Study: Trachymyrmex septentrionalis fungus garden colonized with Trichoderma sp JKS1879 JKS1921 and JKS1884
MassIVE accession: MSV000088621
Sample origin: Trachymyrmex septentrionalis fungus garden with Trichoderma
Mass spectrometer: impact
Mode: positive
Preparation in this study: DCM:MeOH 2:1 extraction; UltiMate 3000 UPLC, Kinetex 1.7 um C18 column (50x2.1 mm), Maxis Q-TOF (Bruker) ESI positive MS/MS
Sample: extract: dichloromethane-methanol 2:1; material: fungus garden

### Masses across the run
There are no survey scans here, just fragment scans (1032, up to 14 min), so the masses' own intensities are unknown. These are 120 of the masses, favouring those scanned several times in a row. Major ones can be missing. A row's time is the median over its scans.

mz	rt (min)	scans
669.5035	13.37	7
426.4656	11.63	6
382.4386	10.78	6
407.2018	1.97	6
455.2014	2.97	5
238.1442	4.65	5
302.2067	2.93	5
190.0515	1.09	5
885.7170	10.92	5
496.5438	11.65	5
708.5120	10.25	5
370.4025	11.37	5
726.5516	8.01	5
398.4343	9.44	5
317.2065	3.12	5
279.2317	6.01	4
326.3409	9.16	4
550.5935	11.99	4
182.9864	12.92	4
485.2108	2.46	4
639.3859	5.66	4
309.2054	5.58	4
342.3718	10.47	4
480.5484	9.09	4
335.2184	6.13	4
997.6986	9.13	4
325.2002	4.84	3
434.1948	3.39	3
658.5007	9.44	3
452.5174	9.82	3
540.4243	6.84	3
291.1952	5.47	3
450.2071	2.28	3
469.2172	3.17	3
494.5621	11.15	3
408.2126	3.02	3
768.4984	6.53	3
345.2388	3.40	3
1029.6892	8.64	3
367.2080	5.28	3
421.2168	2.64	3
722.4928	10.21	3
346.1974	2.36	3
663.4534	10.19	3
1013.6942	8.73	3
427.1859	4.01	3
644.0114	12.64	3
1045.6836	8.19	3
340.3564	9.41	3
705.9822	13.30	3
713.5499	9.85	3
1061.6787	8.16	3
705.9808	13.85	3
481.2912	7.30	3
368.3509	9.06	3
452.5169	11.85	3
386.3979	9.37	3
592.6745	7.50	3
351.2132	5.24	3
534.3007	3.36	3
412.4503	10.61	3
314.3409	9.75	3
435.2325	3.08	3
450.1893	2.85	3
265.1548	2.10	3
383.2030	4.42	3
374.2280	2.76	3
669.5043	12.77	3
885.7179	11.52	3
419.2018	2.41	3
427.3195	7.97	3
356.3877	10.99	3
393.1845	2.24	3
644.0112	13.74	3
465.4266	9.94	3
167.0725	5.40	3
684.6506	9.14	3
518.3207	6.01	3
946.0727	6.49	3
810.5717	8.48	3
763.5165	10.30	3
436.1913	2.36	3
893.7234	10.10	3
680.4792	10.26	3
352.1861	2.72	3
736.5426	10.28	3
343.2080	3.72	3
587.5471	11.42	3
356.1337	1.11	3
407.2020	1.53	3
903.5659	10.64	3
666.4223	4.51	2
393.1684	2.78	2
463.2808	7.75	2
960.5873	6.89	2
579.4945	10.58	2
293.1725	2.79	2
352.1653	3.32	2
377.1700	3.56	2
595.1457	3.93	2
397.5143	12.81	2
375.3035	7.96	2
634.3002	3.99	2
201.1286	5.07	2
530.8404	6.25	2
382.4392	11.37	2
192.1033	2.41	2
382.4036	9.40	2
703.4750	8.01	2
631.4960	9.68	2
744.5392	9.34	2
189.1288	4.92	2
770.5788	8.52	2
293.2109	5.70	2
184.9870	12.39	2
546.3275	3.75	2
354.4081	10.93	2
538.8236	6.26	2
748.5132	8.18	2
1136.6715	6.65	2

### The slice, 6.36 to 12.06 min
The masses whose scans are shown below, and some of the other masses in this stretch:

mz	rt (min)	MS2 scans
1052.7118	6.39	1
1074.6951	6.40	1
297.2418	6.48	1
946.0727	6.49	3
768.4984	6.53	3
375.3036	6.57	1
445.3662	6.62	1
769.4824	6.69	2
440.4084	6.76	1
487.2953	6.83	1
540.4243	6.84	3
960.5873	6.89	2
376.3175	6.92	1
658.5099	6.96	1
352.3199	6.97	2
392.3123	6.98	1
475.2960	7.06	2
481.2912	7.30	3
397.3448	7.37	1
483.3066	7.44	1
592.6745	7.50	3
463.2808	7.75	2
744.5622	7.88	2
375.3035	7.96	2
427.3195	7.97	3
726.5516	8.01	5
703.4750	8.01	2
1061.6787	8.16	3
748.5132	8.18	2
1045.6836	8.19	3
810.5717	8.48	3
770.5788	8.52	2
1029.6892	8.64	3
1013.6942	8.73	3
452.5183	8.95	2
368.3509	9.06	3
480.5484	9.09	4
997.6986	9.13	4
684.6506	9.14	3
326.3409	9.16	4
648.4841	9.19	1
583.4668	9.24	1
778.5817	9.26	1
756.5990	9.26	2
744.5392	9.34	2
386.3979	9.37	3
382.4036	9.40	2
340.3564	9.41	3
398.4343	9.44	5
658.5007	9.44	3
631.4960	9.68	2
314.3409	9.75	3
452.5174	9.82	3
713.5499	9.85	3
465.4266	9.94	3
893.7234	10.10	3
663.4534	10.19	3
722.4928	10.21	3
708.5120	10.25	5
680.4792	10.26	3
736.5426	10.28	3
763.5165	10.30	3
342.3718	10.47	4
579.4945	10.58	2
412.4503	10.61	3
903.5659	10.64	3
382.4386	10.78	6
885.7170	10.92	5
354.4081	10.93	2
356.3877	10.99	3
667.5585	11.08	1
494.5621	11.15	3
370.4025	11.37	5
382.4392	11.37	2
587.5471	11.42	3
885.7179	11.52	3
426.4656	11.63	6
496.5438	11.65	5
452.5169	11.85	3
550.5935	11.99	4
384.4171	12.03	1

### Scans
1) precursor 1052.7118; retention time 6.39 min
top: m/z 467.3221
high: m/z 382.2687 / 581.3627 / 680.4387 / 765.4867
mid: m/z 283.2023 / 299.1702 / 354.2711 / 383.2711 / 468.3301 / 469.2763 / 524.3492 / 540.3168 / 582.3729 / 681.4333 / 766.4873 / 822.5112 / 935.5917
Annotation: [M+H]+ of C51H93N11O12; a weak lead is CCCCCCCC(=O)NC(C)(CC)C(=O)NCC(=O)NC(C(=O)NC(C)(C)C(=O)NCC(=O)NCC(=O)NC(C(=O)NC(C)(C)C(=O)NCC(=O)NC(C(=O)NC(CO)CC(C)C)C(C)CC)C(C)C)C(C)C or something close to it. Likely class: Polypeptides.
Structure candidates for C51H93N11O12 [M+H]+, most likely first:
- 0.31 CCCCCCCC(=O)NC(C)(CC)C(=O)NCC(=O)NC(C(=O)NC(C)(C)C(=O)NCC(=O)NCC(=O)NC(C(=O)NC(C)(C)C(=O)NCC(=O)NC(C(=O)NC(CO)CC(C)C)C(C)CC)C(C)C)C(C)C
- 0.04 Hypocrin NPDG G, CCCCCCCC(=O)NC(C)(C)C(=O)NCC(=O)NC(CC(C)C)C(=O)NC(C)(C)C(=O)NCC(=O)NCC(=O)NC(C(=O)NC(C)(C)C(=O)NCC(=O)NC(C(=O)NC(CO)CC(C)C)C(C)CC)C(C)C
- 0.65 other
Assigned peaks:
- 354.2711: C14H36N5O5+

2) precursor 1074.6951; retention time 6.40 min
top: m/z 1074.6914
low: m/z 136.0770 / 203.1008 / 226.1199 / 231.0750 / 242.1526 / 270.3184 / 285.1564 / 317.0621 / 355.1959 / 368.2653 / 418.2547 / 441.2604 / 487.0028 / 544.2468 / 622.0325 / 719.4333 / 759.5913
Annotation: Appears at about the same time as scan 1, and the two masses fit one molecule, C51H93N11O12, as [M+H]+ there and [M+Na]+ here. [M+Na]+ of C51H93N11O12; a weak lead is CCCCCCCC(=O)NC(C)(CC)C(=O)NCC(=O)NC(C(=O)NC(C)(C)C(=O)NCC(=O)NCC(=O)NC(C(=O)NC(C)(C)C(=O)NCC(=O)NC(C(=O)NC(CO)CC(C)C)C(C)CC)C(C)C)C(C)C or something close to it. Another ion of the same compound would help confirm this.
Assigned peaks:
- 136.0770: C8H10NO+
- 270.3184: C18H40N+
- 1074.6914: precursor

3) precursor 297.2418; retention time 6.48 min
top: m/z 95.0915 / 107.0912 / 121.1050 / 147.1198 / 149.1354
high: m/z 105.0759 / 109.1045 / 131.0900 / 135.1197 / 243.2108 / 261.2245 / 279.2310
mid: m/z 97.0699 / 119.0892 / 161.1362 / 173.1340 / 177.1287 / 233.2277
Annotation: Precursor loses 3 H2O to 243.2108, CH2O2 + H2O to 233.2277.

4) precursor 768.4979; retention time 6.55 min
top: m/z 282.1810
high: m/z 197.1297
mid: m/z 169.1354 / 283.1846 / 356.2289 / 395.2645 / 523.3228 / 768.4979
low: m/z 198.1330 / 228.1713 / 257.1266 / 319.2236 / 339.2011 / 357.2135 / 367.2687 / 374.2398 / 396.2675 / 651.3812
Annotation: Ion formula probably C36H66N9O9+.
Assigned peaks:
- 169.1354: C9H17N2O+
- 197.1297: C10H17N2O2+
- 228.1713: C11H22N3O2+
- 651.3812: C30H51N8O8+
- 768.4979: precursor

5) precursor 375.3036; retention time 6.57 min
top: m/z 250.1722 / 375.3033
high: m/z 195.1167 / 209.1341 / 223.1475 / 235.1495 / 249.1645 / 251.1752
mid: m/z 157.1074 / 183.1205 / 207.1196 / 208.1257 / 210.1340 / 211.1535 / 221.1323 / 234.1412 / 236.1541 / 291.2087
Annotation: Ion formula probably C28H39+. Another ion of the same compound would help confirm this.
Assigned peaks:
- 195.1167: C15H15+
- 208.1257: C16H16+•
- 209.1341: C16H17+
- 221.1323: C17H17+
- 234.1412: C18H18+•
- 235.1495: C18H19+
- 249.1645: C19H21+
- 250.1722: C19H22+•
- 375.3033: precursor

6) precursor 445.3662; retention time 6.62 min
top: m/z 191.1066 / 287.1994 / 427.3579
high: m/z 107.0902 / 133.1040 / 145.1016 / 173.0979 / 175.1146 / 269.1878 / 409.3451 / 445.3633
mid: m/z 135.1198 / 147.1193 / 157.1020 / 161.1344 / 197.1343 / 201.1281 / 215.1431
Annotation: Precursor loses H2O to 427.3579. Fragments with one fitting formula: 161.1344 C12H17+, 157.1020 C12H13+, 145.1016 C11H13+. Tentative formulas, best first: C24H49N2O5+, score 0.15.

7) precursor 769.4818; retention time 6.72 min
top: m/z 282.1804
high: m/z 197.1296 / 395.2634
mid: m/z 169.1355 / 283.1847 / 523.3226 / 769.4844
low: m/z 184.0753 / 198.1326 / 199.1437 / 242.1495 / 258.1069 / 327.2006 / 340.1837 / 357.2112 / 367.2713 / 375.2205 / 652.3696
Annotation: Ion formula probably C36H65N8O10+.
Assigned peaks:
- 169.1355: C9H17N2O+
- 197.1296: C10H17N2O2+
- 258.1069: C5H16N5O7+
- 652.3696: C30H50N7O9+
- 769.4844: precursor

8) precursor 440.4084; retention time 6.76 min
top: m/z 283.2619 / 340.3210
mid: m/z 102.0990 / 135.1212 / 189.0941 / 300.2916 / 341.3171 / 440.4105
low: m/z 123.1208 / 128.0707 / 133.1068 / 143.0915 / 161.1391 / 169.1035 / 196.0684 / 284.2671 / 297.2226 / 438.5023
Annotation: Composition C27H54NO3+; not identified further. This scan alone may not settle the call.

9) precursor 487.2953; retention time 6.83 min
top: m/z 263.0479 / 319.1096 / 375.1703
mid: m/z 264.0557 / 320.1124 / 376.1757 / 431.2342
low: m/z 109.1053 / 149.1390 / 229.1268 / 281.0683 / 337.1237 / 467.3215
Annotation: Ion formula probably C29H44O4P+.
Assigned peaks:
- 263.0479: C13H12O4P+
- 264.0557: C13H13O4P+•
- 319.1096: C17H20O4P+
- 431.2342: C25H36O4P+

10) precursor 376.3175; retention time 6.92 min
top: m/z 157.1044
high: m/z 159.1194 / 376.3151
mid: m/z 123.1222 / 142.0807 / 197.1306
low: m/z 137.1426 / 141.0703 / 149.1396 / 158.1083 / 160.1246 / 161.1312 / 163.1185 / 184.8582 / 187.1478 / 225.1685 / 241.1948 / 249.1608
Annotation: Fragments with one fitting formula: 149.1396 C5H17N4O+, 141.0703 C11H9+.

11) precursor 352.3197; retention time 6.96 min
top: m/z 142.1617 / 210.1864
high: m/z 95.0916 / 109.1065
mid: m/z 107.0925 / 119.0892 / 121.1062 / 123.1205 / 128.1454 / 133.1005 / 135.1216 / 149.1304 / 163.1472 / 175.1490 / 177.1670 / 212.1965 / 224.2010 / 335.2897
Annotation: Fragments with one fitting formula: 128.1454 C8H18N+.

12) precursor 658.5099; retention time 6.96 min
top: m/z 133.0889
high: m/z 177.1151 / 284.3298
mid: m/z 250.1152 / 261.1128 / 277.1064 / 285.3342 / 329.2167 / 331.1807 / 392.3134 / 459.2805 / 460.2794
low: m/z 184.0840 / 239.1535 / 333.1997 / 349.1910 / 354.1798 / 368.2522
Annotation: Ion formula probably C33H72NO11+.
Assigned peaks:
- 177.1151: C11H15NO+•
- 184.0840: C5H14NO6+
- 261.1128: C15H17O4+
- 354.1798: C14H28NO9+
- 459.2805: C20H43O11+
- 460.2794: C19H42NO11+

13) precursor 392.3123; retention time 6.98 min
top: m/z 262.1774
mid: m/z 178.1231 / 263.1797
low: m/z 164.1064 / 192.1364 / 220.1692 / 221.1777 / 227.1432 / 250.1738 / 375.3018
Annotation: Tentative formulas, best first: C19H42N3O5+, score 0.12.

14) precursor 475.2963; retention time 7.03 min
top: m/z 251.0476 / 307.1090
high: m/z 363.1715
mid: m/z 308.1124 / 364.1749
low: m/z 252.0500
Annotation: C28H44O4P+; most likely C28H43O4P as [M+H]+. No structure assigned.
Assigned peaks:
- 251.0476: C12H12O4P+
- 307.1090: C16H20O4P+
- 363.1715: C20H28O4P+

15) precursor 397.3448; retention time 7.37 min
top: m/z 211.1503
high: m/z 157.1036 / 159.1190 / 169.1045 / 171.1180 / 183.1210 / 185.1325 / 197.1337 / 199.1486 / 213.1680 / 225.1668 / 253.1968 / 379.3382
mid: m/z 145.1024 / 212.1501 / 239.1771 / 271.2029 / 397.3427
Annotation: Precursor loses H2O to 379.3382. Fragments with one fitting formula: 171.1180 C13H15+, 145.1024 C11H13+. Tentative formulas, best first: C28H45O+, score 0.46.

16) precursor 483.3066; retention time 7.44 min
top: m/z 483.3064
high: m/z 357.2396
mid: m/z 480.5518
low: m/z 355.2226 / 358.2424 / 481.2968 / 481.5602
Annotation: Tentative formulas, best first: C25H43N2O7+, score 0.09.

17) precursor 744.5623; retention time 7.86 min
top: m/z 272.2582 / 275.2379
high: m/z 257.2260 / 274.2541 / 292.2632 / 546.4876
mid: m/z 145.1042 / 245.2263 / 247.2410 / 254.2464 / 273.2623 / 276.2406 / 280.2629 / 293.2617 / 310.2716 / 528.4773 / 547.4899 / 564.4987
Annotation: [M+H]+ of HexCer 35:2;O4, C41H77NO10.
Assigned peaks:
- 245.2263: C18H29+
- 257.2260: C19H29+
- 272.2582: C16H34NO2+
- 274.2541: C19H32N+
- 275.2379: C19H31O+
- 280.2629: C18H34NO+
- 292.2632: C19H34NO+
- 564.4987: C35H66NO4+

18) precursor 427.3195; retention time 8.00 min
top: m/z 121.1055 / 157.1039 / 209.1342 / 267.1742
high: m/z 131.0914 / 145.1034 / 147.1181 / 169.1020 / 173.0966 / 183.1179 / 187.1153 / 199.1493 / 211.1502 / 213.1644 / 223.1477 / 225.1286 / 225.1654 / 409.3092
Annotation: Composition C28H43O3+; not identified further.
Assigned peaks:
- 147.1181: C11H15+
- 169.1020: C13H13+
- 173.0966: C12H13O+
- 183.1179: C14H15+
- 199.1493: C15H19+
- 209.1342: C16H17+
- 211.1502: C16H19+
- 213.1644: C16H21+
- 223.1477: C17H19+
- 225.1286: C16H17O+
- 225.1654: C17H21+
- 267.1742: C19H23O+
- 409.3092: C28H41O2+

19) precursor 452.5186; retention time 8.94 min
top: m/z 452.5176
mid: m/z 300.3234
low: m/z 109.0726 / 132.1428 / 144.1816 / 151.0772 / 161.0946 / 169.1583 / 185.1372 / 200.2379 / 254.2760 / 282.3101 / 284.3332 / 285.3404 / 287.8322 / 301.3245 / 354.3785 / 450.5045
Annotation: Ion formula probably C31H66N+.

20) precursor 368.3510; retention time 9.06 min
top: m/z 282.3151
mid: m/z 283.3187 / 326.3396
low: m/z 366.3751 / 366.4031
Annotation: Composition C23H46NO2+; not identified further.
Assigned peaks:
- 282.3151: C19H40N+

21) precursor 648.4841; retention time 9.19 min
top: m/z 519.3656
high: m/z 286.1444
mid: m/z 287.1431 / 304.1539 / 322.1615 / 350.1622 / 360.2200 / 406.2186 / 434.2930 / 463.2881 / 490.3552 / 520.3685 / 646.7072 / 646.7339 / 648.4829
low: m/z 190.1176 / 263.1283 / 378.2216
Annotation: No confident match or formula.

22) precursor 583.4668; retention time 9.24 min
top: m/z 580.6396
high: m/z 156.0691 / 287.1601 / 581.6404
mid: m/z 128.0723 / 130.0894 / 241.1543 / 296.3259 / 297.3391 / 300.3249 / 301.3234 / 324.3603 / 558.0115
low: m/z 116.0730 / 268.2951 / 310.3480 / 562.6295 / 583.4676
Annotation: Fragments with one fitting formula: 128.0723 C6H10NO2+.

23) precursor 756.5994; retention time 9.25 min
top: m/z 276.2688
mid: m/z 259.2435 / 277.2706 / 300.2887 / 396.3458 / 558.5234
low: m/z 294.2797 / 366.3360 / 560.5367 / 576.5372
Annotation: C43H82NO9+; most likely C43H81NO9 as [M+H]+. No structure assigned. Likely class: Sphingolipids.
Assigned peaks:
- 259.2435: C19H31+
- 276.2688: C19H34N+
- 294.2797: C19H36NO+
- 366.3360: C23H44NO2+
- 576.5372: C37H70NO3+

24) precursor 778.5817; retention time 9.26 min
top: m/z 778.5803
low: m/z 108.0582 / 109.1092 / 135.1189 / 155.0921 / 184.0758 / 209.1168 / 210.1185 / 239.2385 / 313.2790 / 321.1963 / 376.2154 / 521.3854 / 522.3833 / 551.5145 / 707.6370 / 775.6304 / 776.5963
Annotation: Comes out with scan 23, and the two masses fit one molecule, C43H81NO9, as [M+H]+ there and [M+Na]+ here. Likely the lipid HexCer 37:2;O3 (C43H81NO9, [M+Na]+). Another ion of the same compound would help confirm this.
Assigned peaks:
- 108.0582: C7H8O+•
- 239.2385: C16H31O+
- 313.2790: C22H35N+•
- 321.1963: C18H27NO4+•
- 376.2154: C21H30NO5+
- 778.5803: precursor

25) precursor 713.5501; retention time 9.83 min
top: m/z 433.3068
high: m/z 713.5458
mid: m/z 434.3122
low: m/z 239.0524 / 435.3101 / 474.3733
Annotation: Ion formula probably C46H74NaO4+. Likely class: Steroids and steroid derivatives.
Assigned peaks:
- 433.3068: C28H42NaO2+
- 713.5458: precursor

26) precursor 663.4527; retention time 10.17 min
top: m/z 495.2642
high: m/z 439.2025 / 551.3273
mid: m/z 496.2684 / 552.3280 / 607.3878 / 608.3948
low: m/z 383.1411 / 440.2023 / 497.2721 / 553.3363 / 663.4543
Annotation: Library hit: Tris(2,4-di-tert-butylphenyl)phosphate; C42H63O4P; [M+H]+; CC(C)(C)c1ccc(OP(=O)(Oc2ccc(C(C)(C)C)cc2C(C)(C)C)Oc2ccc(C(C)(C)C)cc2C(C)(C)C)c(C(C)(C)C)c1. (Organic acids and derivatives / Organic phosphoric acids and derivatives).
Assigned peaks:
- 383.1411: C22H24O4P+
- 439.2025: C26H32O4P+
- 551.3273: C34H48O4P+
- 663.4543: precursor

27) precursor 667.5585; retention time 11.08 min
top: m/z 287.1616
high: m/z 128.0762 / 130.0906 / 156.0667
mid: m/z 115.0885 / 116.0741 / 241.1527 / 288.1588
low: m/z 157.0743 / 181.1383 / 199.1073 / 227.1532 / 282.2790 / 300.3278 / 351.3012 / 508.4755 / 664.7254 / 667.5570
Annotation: Fragments with one fitting formula: 115.0885 C5H11N2O+.

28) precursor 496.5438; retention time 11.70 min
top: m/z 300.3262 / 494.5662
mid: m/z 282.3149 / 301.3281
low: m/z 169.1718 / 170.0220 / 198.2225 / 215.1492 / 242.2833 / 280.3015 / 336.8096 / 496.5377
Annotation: Composition C33H70NO+; not identified further.
Assigned peaks:
- 198.2225: C13H28N+
- 282.3149: C19H40N+
- 300.3262: C19H42NO+

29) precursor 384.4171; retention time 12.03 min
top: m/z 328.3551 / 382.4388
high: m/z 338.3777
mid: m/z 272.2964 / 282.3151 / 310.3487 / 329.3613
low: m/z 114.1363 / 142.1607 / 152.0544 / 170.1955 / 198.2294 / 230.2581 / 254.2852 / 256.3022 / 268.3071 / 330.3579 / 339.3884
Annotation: Precursor loses C2H6O to 338.3777, C4H8 to 328.3551. Fragments with one fitting formula: 142.1607 C9H20N+.

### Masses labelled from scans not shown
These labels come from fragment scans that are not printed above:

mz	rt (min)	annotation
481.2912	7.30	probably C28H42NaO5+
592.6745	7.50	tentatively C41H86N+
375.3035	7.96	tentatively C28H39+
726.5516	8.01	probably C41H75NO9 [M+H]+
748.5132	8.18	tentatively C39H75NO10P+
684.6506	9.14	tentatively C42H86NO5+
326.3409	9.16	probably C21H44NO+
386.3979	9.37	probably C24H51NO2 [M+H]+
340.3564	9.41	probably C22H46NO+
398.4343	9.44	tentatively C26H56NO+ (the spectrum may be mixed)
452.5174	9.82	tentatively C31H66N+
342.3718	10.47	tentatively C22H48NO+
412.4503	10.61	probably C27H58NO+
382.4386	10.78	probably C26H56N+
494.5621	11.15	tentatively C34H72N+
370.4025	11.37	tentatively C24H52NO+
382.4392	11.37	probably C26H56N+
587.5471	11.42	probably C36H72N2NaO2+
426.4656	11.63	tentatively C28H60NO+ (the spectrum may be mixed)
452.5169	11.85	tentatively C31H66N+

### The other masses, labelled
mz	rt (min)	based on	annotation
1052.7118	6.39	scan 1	tentatively CCCCCCCC(=O)NC(C)(CC)C(=O)NCC(=O)NC(C(=O)NC(C)(C)C(=O)NCC(=O)NCC(=O)NC(C(=O)NC(C)(C)C(=O)NCC(=O)NC(C(=O)NC(CO)CC(C)C)C(C)CC)C(C)C)C(C)C or an isomer, C51H93N11O12 [M+H]+
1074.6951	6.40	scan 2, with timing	probably [M+Na]+ of the molecule that gives 1052.7118 (C51H93N11O12)
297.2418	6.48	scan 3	unknown
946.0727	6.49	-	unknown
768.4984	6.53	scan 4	tentatively C36H66N9O9+
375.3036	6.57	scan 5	tentatively C28H39+
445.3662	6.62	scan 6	unknown
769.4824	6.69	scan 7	tentatively C36H65N8O10+
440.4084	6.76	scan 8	probably C27H54NO3+
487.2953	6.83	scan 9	tentatively C29H44O4P+
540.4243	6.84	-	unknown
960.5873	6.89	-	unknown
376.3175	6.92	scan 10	unknown
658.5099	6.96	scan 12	tentatively C33H72NO11+
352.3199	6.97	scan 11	unknown
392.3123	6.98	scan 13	unknown
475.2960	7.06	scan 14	probably C28H43O4P [M+H]+
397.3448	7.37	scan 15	unknown
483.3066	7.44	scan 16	unknown
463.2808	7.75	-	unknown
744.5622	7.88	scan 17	HexCer 35:2;O4, C41H77NO10 [M+H]+
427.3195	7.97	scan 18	C28H43O3+
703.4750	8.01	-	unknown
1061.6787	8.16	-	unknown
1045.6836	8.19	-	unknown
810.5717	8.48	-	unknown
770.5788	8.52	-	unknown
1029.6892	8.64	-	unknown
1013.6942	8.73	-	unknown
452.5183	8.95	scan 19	tentatively C31H66N+
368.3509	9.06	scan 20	C23H46NO2+
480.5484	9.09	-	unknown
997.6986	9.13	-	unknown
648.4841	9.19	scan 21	unknown
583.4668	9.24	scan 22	unknown
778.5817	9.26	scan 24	likely HexCer 37:2;O3, C43H81NO9 [M+Na]+
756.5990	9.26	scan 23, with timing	probably [M+H]+ of the molecule that gives 778.5817 (likely HexCer 37:2;O3)
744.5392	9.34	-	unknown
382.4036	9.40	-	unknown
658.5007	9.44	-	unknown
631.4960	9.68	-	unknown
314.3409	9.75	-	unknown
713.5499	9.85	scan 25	tentatively C46H74NaO4+
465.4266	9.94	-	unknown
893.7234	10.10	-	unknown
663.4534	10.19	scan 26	putatively Tris(2,4-di-tert-butylphenyl)phosphate, C42H63O4P [M+H]+, usually a lab contaminant
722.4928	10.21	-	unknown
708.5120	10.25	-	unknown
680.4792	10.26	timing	probably [M+NH4]+ of the molecule that gives 663.4534 (putatively Tris(2,4-di-tert-butylphenyl)phosphate), usually a lab contaminant
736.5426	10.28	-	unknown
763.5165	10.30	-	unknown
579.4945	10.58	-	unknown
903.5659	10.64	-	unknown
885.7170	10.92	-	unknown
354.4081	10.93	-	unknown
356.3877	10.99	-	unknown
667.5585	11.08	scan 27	unknown
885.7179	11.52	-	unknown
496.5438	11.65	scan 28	C33H70NO+
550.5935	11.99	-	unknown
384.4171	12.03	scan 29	unknown

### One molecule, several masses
- At 6.39 min, 2 masses probably come from one molecule, tentatively CCCCCCCC(=O)NC(C)(CC)C(=O)NCC(=O)NC(C(=O)NC(C)(C)C(=O)NCC(=O)NCC(=O)NC(C(=O)NC(C)(C)C(=O)NCC(=O)NC(C(=O)NC(CO)CC(C)C)C(C)CC)C(C)C)C(C)C or an isomer (C51H93N11O12): 1052.7118 [M+H]+ and 1074.6951 [M+Na]+.
- At 9.26 min, 2 masses probably come from one molecule, likely HexCer 37:2;O3 (C43H81NO9): 778.5817 [M+Na]+ and 756.5990 [M+H]+.
- At 10.19 min, 2 masses probably come from one molecule, putatively Tris(2,4-di-tert-butylphenyl)phosphate (C42H63O4P), usually a lab contaminant: 663.4534 [M+H]+ and 680.4792 [M+NH4]+.